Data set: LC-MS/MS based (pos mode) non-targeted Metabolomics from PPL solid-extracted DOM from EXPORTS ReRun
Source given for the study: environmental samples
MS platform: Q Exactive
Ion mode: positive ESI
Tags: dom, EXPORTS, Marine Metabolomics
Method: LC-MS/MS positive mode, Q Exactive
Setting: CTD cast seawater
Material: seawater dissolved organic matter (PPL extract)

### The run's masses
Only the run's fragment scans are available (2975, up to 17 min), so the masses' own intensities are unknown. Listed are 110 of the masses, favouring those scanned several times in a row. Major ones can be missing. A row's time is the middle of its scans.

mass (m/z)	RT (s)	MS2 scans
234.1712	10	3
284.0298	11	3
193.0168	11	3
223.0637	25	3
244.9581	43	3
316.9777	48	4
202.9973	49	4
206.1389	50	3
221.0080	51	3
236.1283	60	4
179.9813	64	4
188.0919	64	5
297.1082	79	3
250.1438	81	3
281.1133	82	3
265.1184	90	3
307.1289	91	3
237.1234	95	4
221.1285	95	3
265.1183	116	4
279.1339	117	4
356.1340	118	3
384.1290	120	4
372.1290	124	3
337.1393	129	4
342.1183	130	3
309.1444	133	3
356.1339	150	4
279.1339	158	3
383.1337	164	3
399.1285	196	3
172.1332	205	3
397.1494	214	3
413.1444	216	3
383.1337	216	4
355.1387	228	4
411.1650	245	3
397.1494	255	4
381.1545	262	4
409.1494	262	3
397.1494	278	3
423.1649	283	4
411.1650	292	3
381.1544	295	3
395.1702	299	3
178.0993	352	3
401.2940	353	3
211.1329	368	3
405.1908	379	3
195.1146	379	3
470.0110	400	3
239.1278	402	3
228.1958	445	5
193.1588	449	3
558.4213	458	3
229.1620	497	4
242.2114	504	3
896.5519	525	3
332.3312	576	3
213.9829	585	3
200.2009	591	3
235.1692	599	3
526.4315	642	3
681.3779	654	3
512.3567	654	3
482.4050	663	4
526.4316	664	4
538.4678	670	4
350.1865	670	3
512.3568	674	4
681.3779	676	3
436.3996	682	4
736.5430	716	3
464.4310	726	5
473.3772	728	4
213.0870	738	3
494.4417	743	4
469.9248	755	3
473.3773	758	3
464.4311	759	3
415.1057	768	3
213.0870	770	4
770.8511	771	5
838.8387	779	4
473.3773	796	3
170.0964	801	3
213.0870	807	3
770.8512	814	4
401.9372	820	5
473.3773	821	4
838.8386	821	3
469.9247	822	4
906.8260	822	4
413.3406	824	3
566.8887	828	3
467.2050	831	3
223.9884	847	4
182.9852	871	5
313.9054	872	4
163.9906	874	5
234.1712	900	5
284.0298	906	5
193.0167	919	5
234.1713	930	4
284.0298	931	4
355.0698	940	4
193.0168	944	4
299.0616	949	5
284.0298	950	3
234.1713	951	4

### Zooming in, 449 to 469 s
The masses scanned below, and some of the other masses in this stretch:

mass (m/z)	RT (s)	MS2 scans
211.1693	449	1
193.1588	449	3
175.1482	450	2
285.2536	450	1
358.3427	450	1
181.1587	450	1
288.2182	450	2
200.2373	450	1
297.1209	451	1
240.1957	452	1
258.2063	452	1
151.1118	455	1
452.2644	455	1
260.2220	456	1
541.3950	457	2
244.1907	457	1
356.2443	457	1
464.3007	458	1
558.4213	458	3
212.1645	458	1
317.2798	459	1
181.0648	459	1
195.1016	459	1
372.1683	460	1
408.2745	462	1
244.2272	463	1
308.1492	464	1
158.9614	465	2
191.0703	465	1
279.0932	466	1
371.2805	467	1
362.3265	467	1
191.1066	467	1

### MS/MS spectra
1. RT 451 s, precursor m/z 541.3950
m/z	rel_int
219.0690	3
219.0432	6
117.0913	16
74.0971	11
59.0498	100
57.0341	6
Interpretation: Neutral formula C27H56O10 ([M+H]+); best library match PPG (9), SMILES CC(O)COC(C)COC(C)COC(C)COC(C)COC(C)COC(C)COC(C)COC(C)CO. Compound class: Organic oxygen compounds / Organooxygen compounds.
Peak formulas, by exact mass: 57.0341 C3H5O+; 59.0498 C3H7O+; 117.0913 C6H13O2+

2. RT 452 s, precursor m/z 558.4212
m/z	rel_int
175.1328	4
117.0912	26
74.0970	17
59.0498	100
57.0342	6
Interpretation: Appears at about the same time as scan 1, and together they fit one molecule, C27H56O10, as [M+H]+ there and [M+NH4]+ here. [M+NH4]+ of C27H56O10, probably PPG (9), CC(O)COC(C)COC(C)COC(C)COC(C)COC(C)COC(C)COC(C)COC(C)CO. (p = 0.86). Likely class: Organooxygen compounds.
Ranked candidates for C27H56O10 [M+NH4]+: 0.86 PPG (9), CC(O)COC(C)COC(C)COC(C)COC(C)COC(C)COC(C)COC(C)COC(C)CO; 0.14 not listed
Peak formulas, by exact mass: 57.0342 C3H5O+; 59.0498 C3H7O+; 117.0912 C6H13O2+; 175.1328 C9H19O3+

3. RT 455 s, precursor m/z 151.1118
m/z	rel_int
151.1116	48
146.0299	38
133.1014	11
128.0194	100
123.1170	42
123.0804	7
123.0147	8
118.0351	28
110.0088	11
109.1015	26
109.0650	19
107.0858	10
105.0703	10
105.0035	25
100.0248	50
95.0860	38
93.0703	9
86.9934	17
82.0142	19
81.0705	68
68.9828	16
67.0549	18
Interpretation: Likely formula C10H14O ([M+H]+, ion C10H15O+). Much of the strong signal is not assigned to this ion.

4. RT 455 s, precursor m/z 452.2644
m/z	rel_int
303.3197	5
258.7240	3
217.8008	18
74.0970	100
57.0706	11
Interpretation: By mass alone: 74.0970 C4H12N+. Tentative formulas, best first: C24H38NO7+ 0.20.

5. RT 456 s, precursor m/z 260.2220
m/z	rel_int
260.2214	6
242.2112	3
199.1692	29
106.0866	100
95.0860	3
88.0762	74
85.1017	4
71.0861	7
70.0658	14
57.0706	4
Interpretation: [M+H]+ of C14H29NO3, probably N,N-bis(2-hydroxyethyl)decanamide, CCCCCCCCCC(=O)N(CCO)CCO. (p = 0.77). Likely class: Fatty Acyls.
Ranked candidates for C14H29NO3 [M+H]+: 0.77 N,N-bis(2-hydroxyethyl)decanamide, CCCCCCCCCC(=O)N(CCO)CCO; 0.23 not listed
Peak formulas, by exact mass: 57.0706 C4H9+ from *CCCC; 70.0658 C4H8N+; 71.0861 C5H11+ from *CCCCC; 88.0762 C4H10NO+; 106.0866 C4H12NO2+ from *N(CCO)CCO; 199.1692 C12H23O2+; 260.2214 precursor

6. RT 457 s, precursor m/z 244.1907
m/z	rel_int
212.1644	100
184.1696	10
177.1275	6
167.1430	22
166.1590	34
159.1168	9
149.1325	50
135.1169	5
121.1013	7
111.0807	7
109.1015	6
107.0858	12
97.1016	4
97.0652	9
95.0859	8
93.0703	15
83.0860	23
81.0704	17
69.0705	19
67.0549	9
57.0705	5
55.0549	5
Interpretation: Likely formula C13H25NO3 ([M+H]+, ion C13H26NO3+). (p = 0.98). Likely class: Fatty Acyls.
Peak formulas, by exact mass: 55.0549 C4H7+; 57.0705 C4H9+; 67.0549 C5H7+; 69.0705 C5H9+; 81.0704 C6H9+; 83.0860 C6H11+; 93.0703 C7H9+; 95.0859 C7H11+; 97.0652 C6H9O+; 107.0858 C8H11+; 109.1015 C8H13+; 111.0807 C7H11O+; 121.1013 C9H13+; 135.1169 C10H15+; 149.1325 C11H17+; 159.1168 C12H15+; 166.1590 C11H20N+; 167.1430 C11H19O+; 177.1275 C12H17O+; 184.1696 C11H22NO+; 212.1644 C12H22NO2+

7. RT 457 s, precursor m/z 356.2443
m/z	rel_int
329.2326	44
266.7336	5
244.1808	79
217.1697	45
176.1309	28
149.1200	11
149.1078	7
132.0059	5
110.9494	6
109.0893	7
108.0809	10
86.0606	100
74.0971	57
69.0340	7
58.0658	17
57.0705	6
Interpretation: By mass alone: 149.1078 C9H13N2+, 108.0809 C7H10N+, 86.0606 C4H8NO+, 74.0971 C4H12N+, 69.0340 C4H5O+, 57.0705 C4H9+. Tentative formulas, best first: C20H30N5O+ 0.41.

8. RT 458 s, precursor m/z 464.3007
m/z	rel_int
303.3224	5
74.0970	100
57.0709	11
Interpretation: By mass alone: 74.0970 C4H12N+. Tentative formulas, best first: C26H42NO6+ 0.37.

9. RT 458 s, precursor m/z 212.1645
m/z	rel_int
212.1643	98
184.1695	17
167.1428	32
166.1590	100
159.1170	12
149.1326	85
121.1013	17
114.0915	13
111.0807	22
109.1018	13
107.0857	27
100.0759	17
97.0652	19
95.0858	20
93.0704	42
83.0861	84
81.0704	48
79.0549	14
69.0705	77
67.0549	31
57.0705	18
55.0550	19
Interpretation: Ion formula C12H22NO2+; adduct and structure open. (p = 1.00).
Ranked candidates: 0.16 azacyclotridecane-2,13-dione, O=C1CCCCCCCCCCC(=O)N1 as [M+H]+; 0.09 12-amino-12-oxododecanoic acid, NC(=O)CCCCCCCCCCC(=O)O as [M+H-H2O]+ (in silico); 0.75 not listed
Peak formulas, by exact mass: 55.0550 C4H7+; 57.0705 C4H9+; 67.0549 C5H7+; 69.0705 C5H9+; 79.0549 C6H7+; 81.0704 C6H9+; 83.0861 C6H11+; 93.0704 C7H9+; 95.0858 C7H11+; 97.0652 C6H9O+; 100.0759 C5H10NO+; 107.0857 C8H11+; 109.1018 C8H13+; 111.0807 C7H11O+; 114.0915 C6H12NO+; 121.1013 C9H13+; 149.1326 C11H17+; 159.1170 C12H15+; 166.1590 C11H20N+; 167.1428 C11H19O+; 184.1695 C11H22NO+; 212.1643 precursor

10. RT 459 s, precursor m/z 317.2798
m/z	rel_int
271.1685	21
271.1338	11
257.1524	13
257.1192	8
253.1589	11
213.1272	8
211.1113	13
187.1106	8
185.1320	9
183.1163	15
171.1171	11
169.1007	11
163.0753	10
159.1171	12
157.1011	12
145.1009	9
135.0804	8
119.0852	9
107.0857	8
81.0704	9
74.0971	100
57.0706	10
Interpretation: Best ion formula, uncertain: C17H37N2O3+. A better scan would help confirm this. (p = 0.77).
Peak formulas, by exact mass: 57.0706 C4H9+; 74.0971 C4H12N+; 81.0704 C6H9+; 107.0857 C8H11+; 119.0852 C9H11+; 135.0804 C9H11O+; 145.1009 C11H13+; 157.1011 C12H13+; 159.1171 C12H15+; 171.1171 C13H15+

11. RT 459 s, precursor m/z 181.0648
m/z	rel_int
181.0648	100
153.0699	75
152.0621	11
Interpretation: Ion formula C13H9O+; adduct and structure open. (p = 1.00).
Peak formulas, by exact mass: 152.0621 C12H8+•; 153.0699 C12H9+; 181.0648 precursor

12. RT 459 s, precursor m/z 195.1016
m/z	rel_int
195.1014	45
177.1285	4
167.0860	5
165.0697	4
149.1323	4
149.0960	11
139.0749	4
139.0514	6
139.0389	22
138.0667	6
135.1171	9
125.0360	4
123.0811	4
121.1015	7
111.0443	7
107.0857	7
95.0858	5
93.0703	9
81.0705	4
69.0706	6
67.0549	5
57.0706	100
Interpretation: Likely formula C11H14O3 ([M+H]+, ion C11H15O3+). (p = 0.93).
Peak formulas, by exact mass: 57.0706 C4H9+; 67.0549 C5H7+; 69.0706 C5H9+; 93.0703 C7H9+; 95.0858 C7H11+; 107.0857 C8H11+; 111.0443 C6H7O2+; 121.1015 C9H13+; 123.0811 C8H11O+; 139.0389 C7H7O3+; 149.0960 C10H13O+; 195.1014 precursor

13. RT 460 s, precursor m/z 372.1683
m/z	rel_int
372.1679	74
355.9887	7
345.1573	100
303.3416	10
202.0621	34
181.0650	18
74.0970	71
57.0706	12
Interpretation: Best ion formula, uncertain: C21H23N3NaO2+. (p = 0.52).
Peak formulas, by exact mass: 57.0706 C4H9+; 74.0970 C4H12N+; 181.0650 C13H9O+; 202.0621 C10H8N3O2+; 372.1679 precursor

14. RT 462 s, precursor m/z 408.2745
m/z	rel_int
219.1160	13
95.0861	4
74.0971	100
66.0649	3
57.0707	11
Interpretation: Ion formula C23H38NO5+; adduct and structure open. A better scan would help confirm this. (p = 0.90).
Ranked candidates for C23H34O5 [M+NH4]+: 0.25 Mevastatin, CCC(C)C(=O)OC1CCC=C2C=CC(C)C(CCC3CC(O)CC(=O)O3)C21; 0.75 not listed
Peak formulas, by exact mass: 57.0707 C4H9+; 74.0971 C4H12N+

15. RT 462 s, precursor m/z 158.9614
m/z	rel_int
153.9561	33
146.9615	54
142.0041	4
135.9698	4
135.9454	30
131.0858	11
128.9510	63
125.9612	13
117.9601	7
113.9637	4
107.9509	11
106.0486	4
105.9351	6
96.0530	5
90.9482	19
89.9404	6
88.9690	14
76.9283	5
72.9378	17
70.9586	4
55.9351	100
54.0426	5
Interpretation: Likely salt cluster ion. (p = 0.80)

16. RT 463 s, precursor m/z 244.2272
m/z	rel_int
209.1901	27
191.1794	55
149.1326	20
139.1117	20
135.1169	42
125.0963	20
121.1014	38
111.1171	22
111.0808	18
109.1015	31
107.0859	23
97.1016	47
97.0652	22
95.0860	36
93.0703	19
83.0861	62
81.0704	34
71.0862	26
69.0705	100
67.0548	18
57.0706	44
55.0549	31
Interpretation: Likely formula C14H29NO2 ([M+H]+, ion C14H30NO2+). (p = 0.82). Likely class: Fatty Acyls.
Peak formulas, by exact mass: 55.0549 C4H7+; 57.0706 C4H9+; 67.0548 C5H7+; 69.0705 C5H9+; 71.0862 C5H11+; 81.0704 C6H9+; 83.0861 C6H11+; 93.0703 C7H9+; 95.0860 C7H11+; 97.0652 C6H9O+; 97.1016 C7H13+; 107.0859 C8H11+; 109.1015 C8H13+; 111.0808 C7H11O+; 111.1171 C8H15+; 121.1014 C9H13+; 125.0963 C8H13O+; 149.1326 C11H17+; 191.1794 C14H23+; 209.1901 C14H25O+

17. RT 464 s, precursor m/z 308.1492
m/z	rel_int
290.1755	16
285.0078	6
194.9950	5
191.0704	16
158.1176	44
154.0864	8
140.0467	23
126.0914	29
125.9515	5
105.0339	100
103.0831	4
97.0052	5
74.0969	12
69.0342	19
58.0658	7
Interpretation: Likely formula C16H21NO5 ([M+H]+, ion C16H22NO5+). (p = 0.89). Likely class: Carboxylic acids and derivatives.
Peak formulas, by exact mass: 58.0658 C3H8N+; 69.0342 C4H5O+; 74.0969 C4H12N+; 105.0339 C7H5O+; 126.0914 C7H12NO+; 140.0467 C7H8O3+•; 154.0864 C8H12NO2+; 158.1176 C8H16NO2+; 191.0704 C11H11O3+

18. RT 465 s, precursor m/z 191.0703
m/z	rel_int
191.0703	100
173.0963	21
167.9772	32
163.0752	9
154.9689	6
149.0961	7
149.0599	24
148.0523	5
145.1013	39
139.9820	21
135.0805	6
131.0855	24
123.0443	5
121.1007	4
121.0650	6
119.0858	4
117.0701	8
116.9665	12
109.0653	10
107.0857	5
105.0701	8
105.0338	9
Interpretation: Best ion formula, uncertain: C11H11O3+. The call may need more than this one scan.

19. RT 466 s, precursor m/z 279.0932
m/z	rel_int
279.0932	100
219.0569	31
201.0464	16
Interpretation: C18H15OP, seen as [M+H]+; assigned to Triphenylphosphine oxide, O=P(c1ccccc1)(c1ccccc1)c1ccccc1.

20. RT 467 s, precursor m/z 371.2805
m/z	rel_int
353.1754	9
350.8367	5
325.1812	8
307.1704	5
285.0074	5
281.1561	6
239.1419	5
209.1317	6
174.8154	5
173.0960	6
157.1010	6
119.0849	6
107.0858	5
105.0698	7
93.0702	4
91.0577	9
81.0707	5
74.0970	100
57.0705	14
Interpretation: By mass alone: 107.0858 C8H11+, 105.0698 C8H9+, 74.0970 C4H12N+, 57.0705 C4H9+. Tentative formulas, best first: C22H35N4O+ 0.25.

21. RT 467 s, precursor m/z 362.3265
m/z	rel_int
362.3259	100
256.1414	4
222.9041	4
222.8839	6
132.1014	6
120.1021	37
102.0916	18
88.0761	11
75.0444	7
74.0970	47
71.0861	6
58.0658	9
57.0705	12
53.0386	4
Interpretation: [M]+ of C20H44NO4; a weak lead is CCCCCCCCCCCCOCC(O)C[N+](C)(CCO)CCO or something close to it. (p = 0.52). Likely class: Organonitrogen compounds.
Peak formulas, by exact mass: 53.0386 C4H5+; 57.0705 C4H9+; 58.0658 C3H8N+; 71.0861 C5H11+; 74.0970 C4H12N+; 75.0444 C3H7O2+; 88.0761 C4H10NO+; 102.0916 C5H12NO+; 120.1021 C5H14NO2+; 132.1014 C6H14NO2+; 362.3259 precursor

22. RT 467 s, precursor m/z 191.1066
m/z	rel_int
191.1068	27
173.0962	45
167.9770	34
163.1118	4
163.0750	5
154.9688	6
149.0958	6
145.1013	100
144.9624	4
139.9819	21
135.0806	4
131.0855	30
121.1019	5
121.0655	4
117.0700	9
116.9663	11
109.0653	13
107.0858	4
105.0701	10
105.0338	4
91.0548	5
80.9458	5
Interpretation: Ion formula C12H15O2+; adduct and structure open. (p = 1.00).
Ranked candidates for C12H14O2 [M+H]+: 0.14 Ligustilide, CCCC=C1OC(=O)C2=C1CCC=C2; 0.86 not listed
Peak formulas, by exact mass: 91.0548 C7H7+; 105.0338 C7H5O+; 105.0701 C8H9+; 107.0858 C8H11+; 109.0653 C7H9O+; 117.0700 C9H9+; 121.1019 C9H13+; 131.0855 C10H11+; 145.1013 C11H13+; 149.0958 C10H13O+; 163.0750 C10H11O2+; 173.0962 C12H13O+; 191.1068 precursor

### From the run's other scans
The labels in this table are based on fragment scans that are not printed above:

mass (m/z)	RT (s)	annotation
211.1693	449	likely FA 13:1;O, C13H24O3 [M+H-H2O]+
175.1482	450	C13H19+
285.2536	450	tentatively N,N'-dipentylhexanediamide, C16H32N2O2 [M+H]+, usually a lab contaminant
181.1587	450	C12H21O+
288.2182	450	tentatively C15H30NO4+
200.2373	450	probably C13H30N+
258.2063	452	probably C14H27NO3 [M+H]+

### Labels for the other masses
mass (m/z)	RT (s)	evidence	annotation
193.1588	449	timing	probably [M+H-2H2O]+ of the molecule that gives 211.1693 (likely FA 13:1;O)
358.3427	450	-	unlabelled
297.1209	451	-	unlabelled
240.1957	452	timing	probably [M+H-H2O]+ of the molecule that gives 258.2063 (C14H27NO3)
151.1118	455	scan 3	probably C10H14O [M+H]+ (the spectrum may be mixed)
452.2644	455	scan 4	unlabelled
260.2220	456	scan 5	likely N,N-bis(2-hydroxyethyl)decanamide, C14H29NO3 [M+H]+, usually a lab contaminant
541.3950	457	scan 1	putatively PPG (9), C27H56O10 [M+H]+, usually a lab contaminant
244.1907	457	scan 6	probably C13H25NO3 [M+H]+
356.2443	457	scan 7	unlabelled
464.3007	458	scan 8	unlabelled
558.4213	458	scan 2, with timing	probably [M+NH4]+ of the molecule that gives 541.3950 (putatively PPG (9)), usually a lab contaminant
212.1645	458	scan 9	C12H22NO2+
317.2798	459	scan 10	tentatively C17H37N2O3+
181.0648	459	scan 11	C13H9O+
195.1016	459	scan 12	probably C11H14O3 [M+H]+
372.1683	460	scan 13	tentatively C21H23N3NaO2+
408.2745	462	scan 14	probably C23H38NO5+
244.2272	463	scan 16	probably C14H29NO2 [M+H]+
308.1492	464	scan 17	probably C16H21NO5 [M+H]+
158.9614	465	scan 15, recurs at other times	probably a salt cluster ion (perhaps background, or a peak's tail)
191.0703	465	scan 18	tentatively C11H11O3+
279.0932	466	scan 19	likely Triphenylphosphine oxide, C18H15OP [M+H]+, usually a lab contaminant
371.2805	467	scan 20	unlabelled
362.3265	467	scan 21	tentatively CCCCCCCCCCCCOCC(O)C[N+](C)(CCO)CCO or an isomer, C20H44NO4 [M]+, usually a lab contaminant
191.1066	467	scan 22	C12H15O2+

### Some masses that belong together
- At 449 s, 2 masses probably come from one molecule, likely FA 13:1;O (C13H24O3): 211.1693 [M+H-H2O]+ and 193.1588 [M+H-2H2O]+.
- At 452 s, 2 masses probably come from one molecule, C14H27NO3: 258.2063 [M+H]+ and 240.1957 [M+H-H2O]+.
- At 457 s, 2 masses probably come from one molecule, putatively PPG (9) (C27H56O10), usually a lab contaminant: 541.3950 [M+H]+ and 558.4213 [M+NH4]+.